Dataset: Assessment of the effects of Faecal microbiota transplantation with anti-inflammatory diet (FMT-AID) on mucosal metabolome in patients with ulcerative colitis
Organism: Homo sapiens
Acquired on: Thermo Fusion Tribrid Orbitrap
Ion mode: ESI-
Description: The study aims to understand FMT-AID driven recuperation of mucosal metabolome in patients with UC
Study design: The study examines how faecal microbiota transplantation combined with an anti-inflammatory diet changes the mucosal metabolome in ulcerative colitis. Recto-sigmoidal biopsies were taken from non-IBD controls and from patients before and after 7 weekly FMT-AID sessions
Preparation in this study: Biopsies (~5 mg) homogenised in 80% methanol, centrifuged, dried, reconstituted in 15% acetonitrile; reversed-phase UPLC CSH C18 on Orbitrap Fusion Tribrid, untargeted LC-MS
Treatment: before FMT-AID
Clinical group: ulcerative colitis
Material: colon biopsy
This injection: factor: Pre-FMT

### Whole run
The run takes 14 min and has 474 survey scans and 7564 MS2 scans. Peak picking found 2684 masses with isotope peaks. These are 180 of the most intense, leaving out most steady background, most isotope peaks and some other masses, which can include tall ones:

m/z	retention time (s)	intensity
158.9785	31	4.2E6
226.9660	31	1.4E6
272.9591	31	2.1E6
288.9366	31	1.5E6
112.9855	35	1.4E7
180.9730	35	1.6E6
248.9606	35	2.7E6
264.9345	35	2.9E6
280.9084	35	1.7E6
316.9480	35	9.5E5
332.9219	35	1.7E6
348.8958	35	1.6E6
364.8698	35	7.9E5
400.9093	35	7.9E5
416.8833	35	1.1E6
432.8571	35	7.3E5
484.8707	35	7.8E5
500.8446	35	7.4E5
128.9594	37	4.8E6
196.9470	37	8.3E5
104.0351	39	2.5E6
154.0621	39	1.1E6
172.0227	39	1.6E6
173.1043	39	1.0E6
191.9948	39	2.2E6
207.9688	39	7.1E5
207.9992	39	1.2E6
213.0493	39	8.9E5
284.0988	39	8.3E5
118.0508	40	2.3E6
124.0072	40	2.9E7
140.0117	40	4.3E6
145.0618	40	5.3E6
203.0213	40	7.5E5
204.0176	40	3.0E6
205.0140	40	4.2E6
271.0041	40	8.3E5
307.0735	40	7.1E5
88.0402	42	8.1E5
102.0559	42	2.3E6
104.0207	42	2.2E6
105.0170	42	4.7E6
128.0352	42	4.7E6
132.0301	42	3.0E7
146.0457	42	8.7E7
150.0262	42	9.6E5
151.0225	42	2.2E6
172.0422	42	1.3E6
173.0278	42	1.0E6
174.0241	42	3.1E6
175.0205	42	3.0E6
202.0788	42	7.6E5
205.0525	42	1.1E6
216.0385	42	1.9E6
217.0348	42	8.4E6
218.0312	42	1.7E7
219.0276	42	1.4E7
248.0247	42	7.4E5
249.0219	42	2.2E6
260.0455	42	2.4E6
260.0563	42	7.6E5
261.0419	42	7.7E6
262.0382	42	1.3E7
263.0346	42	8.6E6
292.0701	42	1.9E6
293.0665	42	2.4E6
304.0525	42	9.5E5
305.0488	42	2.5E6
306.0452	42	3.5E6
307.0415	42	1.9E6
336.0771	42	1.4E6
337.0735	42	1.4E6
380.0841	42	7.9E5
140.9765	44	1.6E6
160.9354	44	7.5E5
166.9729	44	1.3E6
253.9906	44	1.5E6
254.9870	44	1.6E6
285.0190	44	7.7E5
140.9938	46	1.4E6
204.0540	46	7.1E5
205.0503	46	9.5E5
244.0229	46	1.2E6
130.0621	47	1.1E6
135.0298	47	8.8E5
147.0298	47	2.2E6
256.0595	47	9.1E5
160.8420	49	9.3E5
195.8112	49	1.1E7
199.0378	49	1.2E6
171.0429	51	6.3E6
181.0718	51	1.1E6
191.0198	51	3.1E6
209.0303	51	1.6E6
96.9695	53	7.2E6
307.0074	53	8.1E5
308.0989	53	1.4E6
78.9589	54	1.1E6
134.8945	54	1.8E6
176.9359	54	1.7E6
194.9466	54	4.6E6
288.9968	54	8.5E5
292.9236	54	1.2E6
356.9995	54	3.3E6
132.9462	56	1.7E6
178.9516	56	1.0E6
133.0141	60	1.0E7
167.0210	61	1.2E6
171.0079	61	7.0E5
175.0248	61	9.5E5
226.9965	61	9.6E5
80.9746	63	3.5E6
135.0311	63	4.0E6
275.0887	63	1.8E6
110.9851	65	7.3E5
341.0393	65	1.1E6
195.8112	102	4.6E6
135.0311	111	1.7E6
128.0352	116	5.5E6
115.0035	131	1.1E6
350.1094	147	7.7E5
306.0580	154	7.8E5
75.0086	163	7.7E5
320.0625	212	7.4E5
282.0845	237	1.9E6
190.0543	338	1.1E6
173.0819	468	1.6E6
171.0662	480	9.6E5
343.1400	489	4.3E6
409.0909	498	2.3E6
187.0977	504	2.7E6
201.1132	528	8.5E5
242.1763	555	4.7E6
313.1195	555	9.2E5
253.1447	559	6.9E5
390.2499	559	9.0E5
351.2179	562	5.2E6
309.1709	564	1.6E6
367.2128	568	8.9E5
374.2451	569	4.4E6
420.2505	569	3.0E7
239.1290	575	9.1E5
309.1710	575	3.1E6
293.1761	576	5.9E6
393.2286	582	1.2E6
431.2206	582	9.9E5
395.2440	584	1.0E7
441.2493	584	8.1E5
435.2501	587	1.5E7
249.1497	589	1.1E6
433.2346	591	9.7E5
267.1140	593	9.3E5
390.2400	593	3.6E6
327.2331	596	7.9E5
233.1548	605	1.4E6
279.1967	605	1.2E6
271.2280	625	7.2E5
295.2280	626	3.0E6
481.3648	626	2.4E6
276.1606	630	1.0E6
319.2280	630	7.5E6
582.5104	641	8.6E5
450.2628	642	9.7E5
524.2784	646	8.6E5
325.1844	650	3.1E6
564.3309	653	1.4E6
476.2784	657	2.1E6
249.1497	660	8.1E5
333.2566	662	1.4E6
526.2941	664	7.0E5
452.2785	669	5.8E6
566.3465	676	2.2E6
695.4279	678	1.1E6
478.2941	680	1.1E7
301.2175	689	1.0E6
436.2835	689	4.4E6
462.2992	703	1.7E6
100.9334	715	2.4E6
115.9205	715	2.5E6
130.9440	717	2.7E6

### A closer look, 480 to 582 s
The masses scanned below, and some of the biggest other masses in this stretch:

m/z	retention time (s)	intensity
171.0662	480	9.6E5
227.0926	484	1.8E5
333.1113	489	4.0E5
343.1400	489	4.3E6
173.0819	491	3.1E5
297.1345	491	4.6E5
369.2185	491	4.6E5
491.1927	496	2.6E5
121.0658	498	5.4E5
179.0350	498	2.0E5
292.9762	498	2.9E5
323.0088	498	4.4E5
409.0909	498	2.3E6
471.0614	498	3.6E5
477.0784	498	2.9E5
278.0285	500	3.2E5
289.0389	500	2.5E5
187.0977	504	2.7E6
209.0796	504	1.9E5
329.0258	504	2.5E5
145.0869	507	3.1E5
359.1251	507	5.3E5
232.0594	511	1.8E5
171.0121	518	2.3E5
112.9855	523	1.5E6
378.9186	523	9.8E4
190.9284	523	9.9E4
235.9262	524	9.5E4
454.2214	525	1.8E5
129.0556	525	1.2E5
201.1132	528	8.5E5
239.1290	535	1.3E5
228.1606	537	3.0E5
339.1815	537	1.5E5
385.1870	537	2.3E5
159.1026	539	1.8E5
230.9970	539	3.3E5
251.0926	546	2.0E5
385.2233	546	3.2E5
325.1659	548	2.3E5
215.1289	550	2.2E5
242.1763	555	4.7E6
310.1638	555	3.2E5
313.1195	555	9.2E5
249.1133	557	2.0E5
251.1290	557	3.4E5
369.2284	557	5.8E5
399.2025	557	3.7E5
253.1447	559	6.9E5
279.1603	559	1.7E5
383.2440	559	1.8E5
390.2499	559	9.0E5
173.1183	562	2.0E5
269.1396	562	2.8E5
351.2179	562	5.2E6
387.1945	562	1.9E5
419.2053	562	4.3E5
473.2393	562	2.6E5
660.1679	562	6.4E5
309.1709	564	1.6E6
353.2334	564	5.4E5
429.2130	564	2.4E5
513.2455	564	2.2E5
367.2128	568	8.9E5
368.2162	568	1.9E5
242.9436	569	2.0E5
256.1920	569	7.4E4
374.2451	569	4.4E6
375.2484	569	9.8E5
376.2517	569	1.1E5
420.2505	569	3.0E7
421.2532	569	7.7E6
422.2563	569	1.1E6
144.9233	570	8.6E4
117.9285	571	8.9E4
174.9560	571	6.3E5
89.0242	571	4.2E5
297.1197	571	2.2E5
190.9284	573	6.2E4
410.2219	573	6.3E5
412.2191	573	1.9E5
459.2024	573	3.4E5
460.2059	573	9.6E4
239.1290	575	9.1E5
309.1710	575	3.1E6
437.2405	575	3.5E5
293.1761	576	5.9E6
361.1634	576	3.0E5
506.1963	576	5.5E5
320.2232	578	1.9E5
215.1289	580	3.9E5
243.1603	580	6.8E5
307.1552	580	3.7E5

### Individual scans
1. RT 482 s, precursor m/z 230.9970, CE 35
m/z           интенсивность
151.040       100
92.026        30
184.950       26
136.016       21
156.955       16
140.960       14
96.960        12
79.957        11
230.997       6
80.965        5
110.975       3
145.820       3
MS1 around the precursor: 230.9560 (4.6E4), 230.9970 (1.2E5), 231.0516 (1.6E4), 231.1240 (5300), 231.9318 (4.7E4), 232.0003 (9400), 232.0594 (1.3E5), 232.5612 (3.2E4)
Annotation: Likely formula C8H8O6S ([M-H]-, ion C8H7O6S-). Confidence 0.99.
Assigned peaks: 80.965 = HO3S-; 92.026 = C6H4O-•; 96.960 = HO4S-; 136.016 = C7H4O3-•; 151.040 = C8H7O3-; 230.997 = precursor
Possible structures for C8H8O6S [M-H]- (probability): methyl-4-hydroxybenzoate O-sulfate, COC(=O)c1ccc(OS(=O)(=O)O)cc1 (0.27); Vanillin-4-sulfate, COc1cc(C=O)ccc1OS(=O)(=O)O (0.04); COC(=O)c1cccc(OS(=O)(=O)O)c1 (in silico) (0.04); not listed (0.65)

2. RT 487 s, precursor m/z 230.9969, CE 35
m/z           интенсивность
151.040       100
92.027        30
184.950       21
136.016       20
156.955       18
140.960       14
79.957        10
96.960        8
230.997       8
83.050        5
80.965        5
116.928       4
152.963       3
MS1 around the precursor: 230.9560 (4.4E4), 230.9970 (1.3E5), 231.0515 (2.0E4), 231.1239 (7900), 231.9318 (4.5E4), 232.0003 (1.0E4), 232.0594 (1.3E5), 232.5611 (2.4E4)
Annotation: Likely formula C8H8O6S ([M-H]-, ion C8H7O6S-). Confidence 0.99.
Assigned peaks: 80.965 = HO3S-; 83.050 = C5H7O-; 92.027 = C6H4O-•; 96.960 = HO4S-; 136.016 = C7H4O3-•; 151.040 = C8H7O3-; 230.997 = precursor
Possible structures for C8H8O6S [M-H]- (probability): methyl-4-hydroxybenzoate O-sulfate, COC(=O)c1ccc(OS(=O)(=O)O)cc1 (0.27); Vanillin-4-sulfate, COc1cc(C=O)ccc1OS(=O)(=O)O (0.04); COC(=O)c1cccc(OS(=O)(=O)O)c1 (in silico) (0.04); not listed (0.65)

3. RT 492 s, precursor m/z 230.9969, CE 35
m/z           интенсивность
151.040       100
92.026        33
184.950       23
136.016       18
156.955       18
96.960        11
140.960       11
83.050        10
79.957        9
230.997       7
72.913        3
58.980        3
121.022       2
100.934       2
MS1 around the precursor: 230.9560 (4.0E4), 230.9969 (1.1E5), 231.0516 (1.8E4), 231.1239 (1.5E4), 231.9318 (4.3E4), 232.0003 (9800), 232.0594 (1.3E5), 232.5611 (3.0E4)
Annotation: Likely formula C8H8O6S ([M-H]-, ion C8H7O6S-). Confidence 0.98.
Assigned peaks: 83.050 = C5H7O-; 92.026 = C6H4O-•; 96.960 = HO4S-; 136.016 = C7H4O3-•; 151.040 = C8H7O3-; 230.997 = precursor
Possible structures for C8H8O6S [M-H]- (probability): methyl-4-hydroxybenzoate O-sulfate, COC(=O)c1ccc(OS(=O)(=O)O)cc1 (0.27); Vanillin-4-sulfate, COc1cc(C=O)ccc1OS(=O)(=O)O (0.04); COC(=O)c1cccc(OS(=O)(=O)O)c1 (in silico) (0.04); not listed (0.65)

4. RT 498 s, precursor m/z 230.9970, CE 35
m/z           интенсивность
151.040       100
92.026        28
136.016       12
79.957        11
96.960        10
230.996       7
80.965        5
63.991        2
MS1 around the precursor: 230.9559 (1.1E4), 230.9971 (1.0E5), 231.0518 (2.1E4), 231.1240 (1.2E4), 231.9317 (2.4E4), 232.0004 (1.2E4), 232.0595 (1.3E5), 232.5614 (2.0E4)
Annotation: Likely formula C8H8O6S ([M-H]-, ion C8H7O6S-). Confidence 0.98.
Assigned peaks: 80.965 = HO3S-; 92.026 = C6H4O-•; 96.960 = HO4S-; 136.016 = C7H4O3-•; 151.040 = C8H7O3-; 230.996 = precursor
Possible structures for C8H8O6S [M-H]- (probability): methyl-4-hydroxybenzoate O-sulfate, COC(=O)c1ccc(OS(=O)(=O)O)cc1 (0.27); Vanillin-4-sulfate, COc1cc(C=O)ccc1OS(=O)(=O)O (0.04); COC(=O)c1cccc(OS(=O)(=O)O)c1 (in silico) (0.04); not listed (0.65)

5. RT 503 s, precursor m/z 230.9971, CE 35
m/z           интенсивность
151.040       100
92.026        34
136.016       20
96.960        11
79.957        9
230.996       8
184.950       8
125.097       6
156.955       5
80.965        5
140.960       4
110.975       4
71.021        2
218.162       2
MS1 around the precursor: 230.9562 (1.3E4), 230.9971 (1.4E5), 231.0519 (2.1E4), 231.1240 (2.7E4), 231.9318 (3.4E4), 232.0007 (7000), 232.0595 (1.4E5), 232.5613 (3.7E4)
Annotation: Likely formula C8H8O6S ([M-H]-, ion C8H7O6S-). Confidence 0.99.
Assigned peaks: 80.965 = HO3S-; 92.026 = C6H4O-•; 96.960 = HO4S-; 136.016 = C7H4O3-•; 151.040 = C8H7O3-; 230.996 = precursor
Possible structures for C8H8O6S [M-H]- (probability): methyl-4-hydroxybenzoate O-sulfate, COC(=O)c1ccc(OS(=O)(=O)O)cc1 (0.27); Vanillin-4-sulfate, COc1cc(C=O)ccc1OS(=O)(=O)O (0.04); COC(=O)c1cccc(OS(=O)(=O)O)c1 (in silico) (0.04); not listed (0.65)

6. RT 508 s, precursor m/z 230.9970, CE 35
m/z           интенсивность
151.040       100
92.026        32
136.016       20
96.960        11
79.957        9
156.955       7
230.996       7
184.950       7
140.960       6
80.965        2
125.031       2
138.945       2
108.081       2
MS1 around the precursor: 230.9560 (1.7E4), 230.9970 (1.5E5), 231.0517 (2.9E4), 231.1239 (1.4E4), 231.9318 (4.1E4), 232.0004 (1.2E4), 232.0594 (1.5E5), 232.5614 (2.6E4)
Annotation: Likely formula C8H8O6S ([M-H]-, ion C8H7O6S-). Confidence 0.99.
Assigned peaks: 92.026 = C6H4O-•; 96.960 = HO4S-; 136.016 = C7H4O3-•; 151.040 = C8H7O3-; 230.996 = precursor
Possible structures for C8H8O6S [M-H]- (probability): methyl-4-hydroxybenzoate O-sulfate, COC(=O)c1ccc(OS(=O)(=O)O)cc1 (0.27); Vanillin-4-sulfate, COc1cc(C=O)ccc1OS(=O)(=O)O (0.04); COC(=O)c1cccc(OS(=O)(=O)O)c1 (in silico) (0.04); not listed (0.65)

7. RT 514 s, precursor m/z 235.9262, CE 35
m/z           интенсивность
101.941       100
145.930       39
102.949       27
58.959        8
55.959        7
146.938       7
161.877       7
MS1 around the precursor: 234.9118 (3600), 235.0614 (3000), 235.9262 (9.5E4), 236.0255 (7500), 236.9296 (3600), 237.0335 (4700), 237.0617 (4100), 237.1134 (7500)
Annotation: Likely inorganic or metal-containing ion. Confidence 0.80.

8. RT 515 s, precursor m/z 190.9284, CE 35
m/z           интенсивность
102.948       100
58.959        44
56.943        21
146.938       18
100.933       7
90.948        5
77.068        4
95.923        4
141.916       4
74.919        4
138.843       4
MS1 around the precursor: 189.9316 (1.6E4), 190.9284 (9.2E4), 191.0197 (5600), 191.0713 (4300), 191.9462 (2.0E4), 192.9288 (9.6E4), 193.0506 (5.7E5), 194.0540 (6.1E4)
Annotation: Likely inorganic or metal-containing ion. Confidence 0.80.

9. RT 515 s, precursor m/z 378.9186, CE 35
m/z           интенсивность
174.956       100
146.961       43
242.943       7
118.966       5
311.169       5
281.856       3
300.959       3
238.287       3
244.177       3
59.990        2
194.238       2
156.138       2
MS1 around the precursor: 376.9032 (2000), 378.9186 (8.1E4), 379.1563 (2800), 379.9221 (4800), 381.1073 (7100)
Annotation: Likely inorganic or metal-containing ion. Confidence 0.80.

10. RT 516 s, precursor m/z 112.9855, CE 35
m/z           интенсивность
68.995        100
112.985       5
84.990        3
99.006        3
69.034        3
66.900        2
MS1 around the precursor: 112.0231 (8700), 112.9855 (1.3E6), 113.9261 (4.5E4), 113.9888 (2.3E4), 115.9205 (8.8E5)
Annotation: Likely Trifluoroacetic acid, O=C(O)C(F)(F)F (C2HF3O2, [M-H]-). Confidence 0.81.
Assigned peaks: 68.995 = CF3-; 112.985 = precursor
Possible structures for C2HF3O2 [M-H]- (probability): Trifluoroacetic acid, O=C(O)C(F)(F)F (0.81); not listed (0.19)

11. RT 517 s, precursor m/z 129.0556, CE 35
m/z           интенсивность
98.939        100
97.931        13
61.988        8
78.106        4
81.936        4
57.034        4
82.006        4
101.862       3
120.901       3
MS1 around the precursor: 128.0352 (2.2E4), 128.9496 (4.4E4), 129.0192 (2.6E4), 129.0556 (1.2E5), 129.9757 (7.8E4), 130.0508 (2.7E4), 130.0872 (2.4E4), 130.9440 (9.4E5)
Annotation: Best ion formula, uncertain: C6H9O3-. A better scan would help confirm this. Much of the strong signal is not assigned to this ion.

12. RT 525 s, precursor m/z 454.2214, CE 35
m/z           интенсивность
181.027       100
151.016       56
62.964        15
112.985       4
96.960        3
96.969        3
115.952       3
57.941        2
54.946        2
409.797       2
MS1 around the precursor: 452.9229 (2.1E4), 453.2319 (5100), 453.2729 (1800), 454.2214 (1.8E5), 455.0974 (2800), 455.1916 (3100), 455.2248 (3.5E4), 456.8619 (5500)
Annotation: Level 4: C19H38NO9P | [M-H]-.
Assigned peaks: 151.016 = C4H8O4P-; 181.027 = C5H10O5P-

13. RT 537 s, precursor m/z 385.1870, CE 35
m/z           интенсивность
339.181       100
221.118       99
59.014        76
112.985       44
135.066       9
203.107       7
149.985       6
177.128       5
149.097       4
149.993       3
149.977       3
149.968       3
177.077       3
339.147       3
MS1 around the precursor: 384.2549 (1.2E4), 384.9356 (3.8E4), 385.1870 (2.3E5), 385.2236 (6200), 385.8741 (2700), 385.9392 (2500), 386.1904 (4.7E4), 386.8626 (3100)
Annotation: Composition C19H29O8-; not identified further. Confidence 0.94.
Assigned peaks: 59.014 = C2H3O2-; 135.066 = C5H11O4-; 149.097 = C10H13O-; 177.128 = C12H17O-; 203.107 = C13H15O2-; 221.118 = C13H17O3-; 339.181 = C18H27O6-

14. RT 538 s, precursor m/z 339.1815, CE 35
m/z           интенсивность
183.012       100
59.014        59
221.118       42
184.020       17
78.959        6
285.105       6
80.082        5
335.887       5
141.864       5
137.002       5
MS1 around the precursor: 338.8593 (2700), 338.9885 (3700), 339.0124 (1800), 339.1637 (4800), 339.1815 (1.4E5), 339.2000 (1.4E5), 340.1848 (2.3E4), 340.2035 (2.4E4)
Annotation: Elutes with scan 13, whose fragments include this mass, so it may be a piece formed before the scan. Without that clue: Best ion formula, uncertain: C18H27O6-. The spectrum may be mixed.

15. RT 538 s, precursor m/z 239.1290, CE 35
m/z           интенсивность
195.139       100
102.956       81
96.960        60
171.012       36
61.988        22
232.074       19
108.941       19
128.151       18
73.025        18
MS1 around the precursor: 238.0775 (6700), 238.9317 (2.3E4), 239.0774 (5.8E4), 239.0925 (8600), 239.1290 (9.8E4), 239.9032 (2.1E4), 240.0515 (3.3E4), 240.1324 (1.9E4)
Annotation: Best ion formula, uncertain: C13H19O4-. Much of the strong signal is not assigned to this ion. The spectrum may be mixed.

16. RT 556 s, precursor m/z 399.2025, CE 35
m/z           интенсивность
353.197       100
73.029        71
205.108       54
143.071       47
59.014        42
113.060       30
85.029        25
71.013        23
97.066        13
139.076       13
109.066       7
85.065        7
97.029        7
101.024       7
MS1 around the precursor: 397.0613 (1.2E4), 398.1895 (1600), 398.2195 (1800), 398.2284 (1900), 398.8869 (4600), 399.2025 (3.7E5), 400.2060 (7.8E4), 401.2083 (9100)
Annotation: Composition C20H31O8-; not identified further. Confidence 0.99.
Assigned peaks: 59.014 = C2H3O2-; 71.013 = C3H3O2-; 73.029 = C3H5O2-; 85.029 = C4H5O2-; 85.065 = C5H9O-; 97.029 = C5H5O2-; 97.066 = C6H9O-; 101.024 = C4H5O3-; 109.066 = C7H9O-; 113.060 = C6H9O2-; 139.076 = C8H11O2-; 143.071 = C7H11O3-; 205.108 = C9H17O5-; 353.197 = C19H29O6-

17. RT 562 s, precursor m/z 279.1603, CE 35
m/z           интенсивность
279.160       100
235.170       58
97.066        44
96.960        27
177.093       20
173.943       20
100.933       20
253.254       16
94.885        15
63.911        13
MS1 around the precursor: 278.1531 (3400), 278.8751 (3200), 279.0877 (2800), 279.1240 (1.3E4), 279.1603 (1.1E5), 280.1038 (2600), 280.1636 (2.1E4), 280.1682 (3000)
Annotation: Composition C16H23O4-; not identified further. Confidence 0.98.
Assigned peaks: 97.066 = C6H9O-; 177.093 = C11H13O2-; 235.170 = C15H23O2-; 279.160 = precursor

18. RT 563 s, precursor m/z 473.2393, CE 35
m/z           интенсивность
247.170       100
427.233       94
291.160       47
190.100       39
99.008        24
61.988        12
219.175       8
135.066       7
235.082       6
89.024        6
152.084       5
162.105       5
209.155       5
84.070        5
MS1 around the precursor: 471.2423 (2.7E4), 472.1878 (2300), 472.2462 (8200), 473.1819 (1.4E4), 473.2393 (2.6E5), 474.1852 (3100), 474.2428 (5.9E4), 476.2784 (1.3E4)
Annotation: Best ion formula, uncertain: C23H37O10-. Confidence 0.83.
Assigned peaks: 89.024 = C3H5O3-; 99.008 = C4H3O3-; 135.066 = C5H11O4-; 190.100 = C12H14O2-•; 219.175 = C15H23O-; 235.082 = C9H15O7-; 247.170 = C16H23O2-; 291.160 = C17H23O4-; 427.233 = C22H35O8-

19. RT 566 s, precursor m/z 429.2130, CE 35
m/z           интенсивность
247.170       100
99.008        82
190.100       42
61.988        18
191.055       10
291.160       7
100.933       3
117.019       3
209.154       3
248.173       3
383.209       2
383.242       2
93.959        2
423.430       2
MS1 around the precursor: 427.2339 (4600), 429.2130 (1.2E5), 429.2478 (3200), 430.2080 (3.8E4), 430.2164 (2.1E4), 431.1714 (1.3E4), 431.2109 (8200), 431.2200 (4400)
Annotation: Best ion formula, uncertain: C21H33O9-. Confidence 0.83.
Assigned peaks: 99.008 = C4H3O3-; 190.100 = C12H14O2-•; 191.055 = C7H11O6-; 247.170 = C16H23O2-; 291.160 = C17H23O4-

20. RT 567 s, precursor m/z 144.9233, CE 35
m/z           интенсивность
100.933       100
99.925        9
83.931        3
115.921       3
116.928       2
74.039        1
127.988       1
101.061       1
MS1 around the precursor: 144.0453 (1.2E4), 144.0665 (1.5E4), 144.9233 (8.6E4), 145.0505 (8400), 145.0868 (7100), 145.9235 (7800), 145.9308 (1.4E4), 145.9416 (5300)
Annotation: Likely inorganic or metal-containing ion. Confidence 0.80.

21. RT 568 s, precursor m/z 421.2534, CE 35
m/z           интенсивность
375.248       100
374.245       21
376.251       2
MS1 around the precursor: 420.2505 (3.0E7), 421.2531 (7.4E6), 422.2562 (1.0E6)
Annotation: Composition C22H34N3O5-; not identified further. The selected precursor is its M+1 isotope peak.

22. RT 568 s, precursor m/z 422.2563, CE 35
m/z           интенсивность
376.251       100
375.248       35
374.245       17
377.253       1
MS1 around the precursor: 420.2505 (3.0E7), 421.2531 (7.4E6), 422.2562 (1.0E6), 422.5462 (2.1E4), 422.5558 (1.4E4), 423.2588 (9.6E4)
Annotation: Best ion formula, uncertain: C22H34N3O5-. The selected precursor is its M+2 isotope peak.

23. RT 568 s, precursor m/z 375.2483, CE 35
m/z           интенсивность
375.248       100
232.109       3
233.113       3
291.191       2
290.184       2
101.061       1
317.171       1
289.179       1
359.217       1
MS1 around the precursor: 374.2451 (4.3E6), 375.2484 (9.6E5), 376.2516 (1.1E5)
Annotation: Best ion formula, uncertain: C21H32N3O3-. The selected precursor is its M+1 isotope peak.

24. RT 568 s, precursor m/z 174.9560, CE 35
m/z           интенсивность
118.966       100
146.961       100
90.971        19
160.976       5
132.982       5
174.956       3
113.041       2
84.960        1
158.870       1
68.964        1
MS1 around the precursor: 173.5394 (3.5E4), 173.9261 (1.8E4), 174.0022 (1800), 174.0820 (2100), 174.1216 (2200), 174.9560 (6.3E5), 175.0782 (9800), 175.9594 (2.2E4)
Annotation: Reads as calcium adduct ion (CaC3H3O6-). Confidence 0.89.

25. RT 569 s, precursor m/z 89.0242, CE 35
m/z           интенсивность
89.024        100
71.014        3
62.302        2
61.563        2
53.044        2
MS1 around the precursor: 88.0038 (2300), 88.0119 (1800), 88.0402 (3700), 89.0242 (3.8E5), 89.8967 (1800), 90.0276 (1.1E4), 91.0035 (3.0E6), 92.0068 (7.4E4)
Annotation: Composition C3H5O3-; not identified further. A better scan would help confirm this.

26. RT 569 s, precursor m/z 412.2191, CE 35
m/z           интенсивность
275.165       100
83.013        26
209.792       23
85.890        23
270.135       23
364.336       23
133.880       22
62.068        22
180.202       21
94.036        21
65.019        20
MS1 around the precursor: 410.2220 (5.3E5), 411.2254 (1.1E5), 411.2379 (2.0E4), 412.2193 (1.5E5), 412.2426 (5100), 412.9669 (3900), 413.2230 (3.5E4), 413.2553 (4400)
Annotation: Best ion formula, uncertain: C21H33ClN3O3-. The selected precursor is its M+2 isotope peak.

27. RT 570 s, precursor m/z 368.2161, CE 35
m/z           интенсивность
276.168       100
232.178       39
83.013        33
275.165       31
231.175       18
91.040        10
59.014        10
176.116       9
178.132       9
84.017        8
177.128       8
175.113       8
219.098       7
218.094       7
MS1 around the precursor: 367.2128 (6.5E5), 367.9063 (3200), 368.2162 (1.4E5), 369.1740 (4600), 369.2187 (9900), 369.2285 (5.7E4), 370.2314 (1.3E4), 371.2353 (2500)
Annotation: Best ion formula, uncertain: C20H31O6-. The selected precursor is its M+1 isotope peak.

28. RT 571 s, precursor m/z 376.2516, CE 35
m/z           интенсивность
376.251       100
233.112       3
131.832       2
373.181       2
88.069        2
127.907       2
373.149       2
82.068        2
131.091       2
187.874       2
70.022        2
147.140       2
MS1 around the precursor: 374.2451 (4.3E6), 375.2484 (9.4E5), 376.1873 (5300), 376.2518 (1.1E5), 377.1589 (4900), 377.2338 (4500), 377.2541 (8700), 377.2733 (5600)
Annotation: Best ion formula, uncertain: C21H32N3O3-. The selected precursor is its M+2 isotope peak.

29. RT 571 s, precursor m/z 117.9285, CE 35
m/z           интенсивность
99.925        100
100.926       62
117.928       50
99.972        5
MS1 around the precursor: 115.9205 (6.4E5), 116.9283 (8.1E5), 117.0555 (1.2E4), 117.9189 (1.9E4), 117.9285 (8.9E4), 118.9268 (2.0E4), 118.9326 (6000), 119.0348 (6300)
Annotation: Likely inorganic or metal-containing ion. A better scan would help confirm this. Confidence 0.78.

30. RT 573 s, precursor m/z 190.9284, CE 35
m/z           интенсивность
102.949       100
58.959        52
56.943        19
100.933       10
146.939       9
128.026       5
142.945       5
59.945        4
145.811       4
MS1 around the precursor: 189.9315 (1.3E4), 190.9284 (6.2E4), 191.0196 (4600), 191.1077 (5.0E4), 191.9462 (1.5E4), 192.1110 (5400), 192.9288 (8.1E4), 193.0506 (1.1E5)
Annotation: Likely inorganic or metal-containing ion. Confidence 0.80.

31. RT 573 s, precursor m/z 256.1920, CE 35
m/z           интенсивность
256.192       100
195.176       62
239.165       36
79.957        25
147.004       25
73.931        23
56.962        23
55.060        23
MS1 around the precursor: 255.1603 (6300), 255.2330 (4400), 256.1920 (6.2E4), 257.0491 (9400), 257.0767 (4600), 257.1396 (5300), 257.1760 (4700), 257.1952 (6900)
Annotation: Composition C14H26NO3-; not identified further.

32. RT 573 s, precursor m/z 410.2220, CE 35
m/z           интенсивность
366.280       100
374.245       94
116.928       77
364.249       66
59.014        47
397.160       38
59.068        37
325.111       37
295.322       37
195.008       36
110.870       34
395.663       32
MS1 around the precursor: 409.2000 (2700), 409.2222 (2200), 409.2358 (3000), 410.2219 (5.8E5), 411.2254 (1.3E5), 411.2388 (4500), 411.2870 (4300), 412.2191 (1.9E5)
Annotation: Best ion formula, uncertain: C21H33ClN3O3-. A better scan would help confirm this. Much of the strong signal is not assigned to this ion.

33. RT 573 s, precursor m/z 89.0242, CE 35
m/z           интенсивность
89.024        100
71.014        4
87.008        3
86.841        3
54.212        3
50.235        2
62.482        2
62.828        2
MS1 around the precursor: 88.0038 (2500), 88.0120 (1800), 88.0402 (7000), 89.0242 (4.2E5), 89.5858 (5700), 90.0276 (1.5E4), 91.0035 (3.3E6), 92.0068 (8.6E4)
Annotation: Likely formula C3H6O3 ([M-H]-, ion C3H5O3-).

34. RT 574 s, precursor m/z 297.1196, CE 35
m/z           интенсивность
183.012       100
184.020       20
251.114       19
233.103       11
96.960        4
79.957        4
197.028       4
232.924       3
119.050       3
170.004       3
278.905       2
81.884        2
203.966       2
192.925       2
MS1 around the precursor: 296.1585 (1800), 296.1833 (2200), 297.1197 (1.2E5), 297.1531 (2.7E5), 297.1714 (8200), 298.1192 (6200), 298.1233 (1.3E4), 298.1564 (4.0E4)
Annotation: Formula: undetermined. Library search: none. The spectrum may be mixed.

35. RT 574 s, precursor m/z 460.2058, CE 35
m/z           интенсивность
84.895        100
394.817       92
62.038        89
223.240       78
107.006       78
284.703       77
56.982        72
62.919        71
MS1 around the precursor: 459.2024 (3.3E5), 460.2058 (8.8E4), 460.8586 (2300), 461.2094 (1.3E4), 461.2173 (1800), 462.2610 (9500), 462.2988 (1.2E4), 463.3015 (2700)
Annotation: Best ion formula, uncertain: C25H31O8-. The selected precursor is its M+1 isotope peak.

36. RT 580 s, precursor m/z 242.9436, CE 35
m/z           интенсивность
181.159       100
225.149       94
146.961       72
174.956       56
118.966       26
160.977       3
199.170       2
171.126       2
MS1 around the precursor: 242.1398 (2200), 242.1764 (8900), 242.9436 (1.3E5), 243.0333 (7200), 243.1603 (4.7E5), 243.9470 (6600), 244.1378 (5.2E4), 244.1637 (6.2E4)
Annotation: Likely inorganic or metal-containing ion. A better scan would help confirm this. Confidence 0.78. The spectrum may be mixed.

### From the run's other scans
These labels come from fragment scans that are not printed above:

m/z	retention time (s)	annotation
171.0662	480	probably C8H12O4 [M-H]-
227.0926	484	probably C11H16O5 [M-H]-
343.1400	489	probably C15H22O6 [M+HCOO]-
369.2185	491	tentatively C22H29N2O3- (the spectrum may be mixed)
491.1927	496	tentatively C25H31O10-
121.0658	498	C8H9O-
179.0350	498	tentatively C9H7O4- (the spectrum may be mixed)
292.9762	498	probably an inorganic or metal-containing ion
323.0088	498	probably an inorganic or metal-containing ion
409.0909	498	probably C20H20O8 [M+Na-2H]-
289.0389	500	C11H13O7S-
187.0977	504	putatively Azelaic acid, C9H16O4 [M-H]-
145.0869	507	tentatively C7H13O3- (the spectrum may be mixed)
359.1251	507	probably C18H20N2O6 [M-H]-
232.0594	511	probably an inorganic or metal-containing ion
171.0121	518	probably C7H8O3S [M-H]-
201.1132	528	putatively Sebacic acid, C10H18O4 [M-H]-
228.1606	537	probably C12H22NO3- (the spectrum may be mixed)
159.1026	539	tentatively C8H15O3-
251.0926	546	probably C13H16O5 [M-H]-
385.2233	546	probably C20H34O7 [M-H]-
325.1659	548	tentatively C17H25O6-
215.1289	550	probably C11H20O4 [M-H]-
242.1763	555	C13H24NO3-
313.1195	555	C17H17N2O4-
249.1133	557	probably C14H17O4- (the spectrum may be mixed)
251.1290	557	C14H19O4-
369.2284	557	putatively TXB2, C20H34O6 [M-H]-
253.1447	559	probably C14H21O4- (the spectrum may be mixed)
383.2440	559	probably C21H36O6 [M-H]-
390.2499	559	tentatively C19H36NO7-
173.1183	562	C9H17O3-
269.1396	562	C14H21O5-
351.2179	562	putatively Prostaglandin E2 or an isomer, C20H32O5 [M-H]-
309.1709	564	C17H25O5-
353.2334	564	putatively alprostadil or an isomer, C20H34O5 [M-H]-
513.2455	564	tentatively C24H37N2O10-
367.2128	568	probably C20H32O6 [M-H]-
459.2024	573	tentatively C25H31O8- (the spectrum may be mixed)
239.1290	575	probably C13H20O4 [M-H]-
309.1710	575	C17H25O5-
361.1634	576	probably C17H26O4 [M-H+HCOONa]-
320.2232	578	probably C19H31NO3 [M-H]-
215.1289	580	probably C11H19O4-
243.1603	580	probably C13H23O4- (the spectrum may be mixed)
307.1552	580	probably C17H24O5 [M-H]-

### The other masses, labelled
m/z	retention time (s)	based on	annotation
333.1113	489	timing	probably [M+Cl]- of the molecule that gives 343.1400 (C15H22O6)
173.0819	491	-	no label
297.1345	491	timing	probably [M-H]- of the molecule that gives 343.1400 (C15H22O6)
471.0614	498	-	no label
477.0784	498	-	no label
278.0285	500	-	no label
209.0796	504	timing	probably [M+Na-2H]- of the molecule that gives 187.0977 (putatively Azelaic acid)
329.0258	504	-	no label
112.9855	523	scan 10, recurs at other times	likely Trifluoroacetic acid, C2HF3O2 [M-H]-, usually a lab contaminant (perhaps background, or a peak's tail)
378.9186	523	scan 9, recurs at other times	probably an inorganic or metal-containing ion (perhaps background, or a peak's tail)
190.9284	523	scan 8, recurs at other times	probably an inorganic or metal-containing ion (perhaps background, or a peak's tail)
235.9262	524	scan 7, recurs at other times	probably an inorganic or metal-containing ion (perhaps background, or a peak's tail)
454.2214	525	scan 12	probably C19H38NO9P [M-H]-
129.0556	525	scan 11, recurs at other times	tentatively C6H9O3- (the spectrum may be mixed) (perhaps background, or a peak's tail)
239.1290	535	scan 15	tentatively C13H19O4- (the spectrum may be mixed)
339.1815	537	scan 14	tentatively C18H27O6- (the spectrum may be mixed)
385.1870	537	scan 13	C19H29O8-
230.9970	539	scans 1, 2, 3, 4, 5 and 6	probably C8H8O6S [M-H]-
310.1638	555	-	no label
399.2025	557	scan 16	C20H31O8-
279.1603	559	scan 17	C16H23O4-
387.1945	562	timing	probably [M+Cl]- of the molecule that gives 351.2179 (putatively Prostaglandin E2 or an isomer)
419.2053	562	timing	probably [M-H+HCOONa]- of the molecule that gives 351.2179 (putatively Prostaglandin E2 or an isomer)
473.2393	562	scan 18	tentatively C23H37O10-
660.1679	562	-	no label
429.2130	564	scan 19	tentatively C21H33O9-
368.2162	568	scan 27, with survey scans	probably an isotope peak of 367.2128
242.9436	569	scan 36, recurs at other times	probably an inorganic or metal-containing ion (perhaps background, or a peak's tail)
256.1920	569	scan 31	probably C14H26NO3-
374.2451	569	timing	probably [M-H]- of the molecule that gives 410.2219 (tentatively C21H33N3O3)
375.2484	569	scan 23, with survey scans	probably an isotope peak of 374.2451
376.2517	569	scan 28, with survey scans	probably an isotope peak of 374.2451
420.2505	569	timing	probably [M+HCOO]- of the molecule that gives 410.2219 (tentatively C21H33N3O3)
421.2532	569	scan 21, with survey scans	probably an isotope peak of 420.2505
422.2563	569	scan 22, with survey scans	probably an isotope peak of 420.2505
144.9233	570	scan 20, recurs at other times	probably an inorganic or metal-containing ion (perhaps background, or a peak's tail)
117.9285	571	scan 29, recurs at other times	probably an inorganic or metal-containing ion (perhaps background, or a peak's tail)
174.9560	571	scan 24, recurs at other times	probably a calcium adduct ion (perhaps background, or a peak's tail)
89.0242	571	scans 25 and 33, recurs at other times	probably C3H6O3 [M-H]- (perhaps background, or a peak's tail)
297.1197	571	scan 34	no label
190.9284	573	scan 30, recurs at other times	probably an inorganic or metal-containing ion (perhaps background, or a peak's tail)
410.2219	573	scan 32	tentatively C21H33ClN3O3- (the spectrum may be mixed), which with 374.2451, 420.2505 and 437.2405 fits [M+Cl]- of C21H33N3O3
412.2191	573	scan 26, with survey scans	probably an isotope peak of 410.2219
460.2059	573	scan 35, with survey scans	probably an isotope peak of 459.2024
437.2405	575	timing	probably [M+NO3]- of the molecule that gives 410.2219 (tentatively C21H33N3O3)
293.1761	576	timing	probably [M-H]- of the molecule that gives 361.1634 (C17H26O4)
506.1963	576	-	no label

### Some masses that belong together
- At 489 s, 3 masses probably come from one molecule, C15H22O6: 343.1400 [M+HCOO]-, 297.1345 [M-H]- and 333.1113 [M+Cl]-.
- At 504 s, 2 masses probably come from one molecule, putatively Azelaic acid (C9H16O4): 187.0977 [M-H]- and 209.0796 [M+Na-2H]-.
- At 562 s, 3 masses probably come from one molecule, putatively Prostaglandin E2 or an isomer (C20H32O5): 351.2179 [M-H]-, 387.1945 [M+Cl]- and 419.2053 [M-H+HCOONa]-.
- At 573 s, 4 masses probably come from one molecule, C21H33N3O3: 410.2219 [M+Cl]-, 374.2451 [M-H]-, 420.2505 [M+HCOO]- and 437.2405 [M+NO3]-.
- At 576 s, 2 masses probably come from one molecule, C17H26O4: 361.1634 [M-H+HCOONa]- and 293.1761 [M-H]-.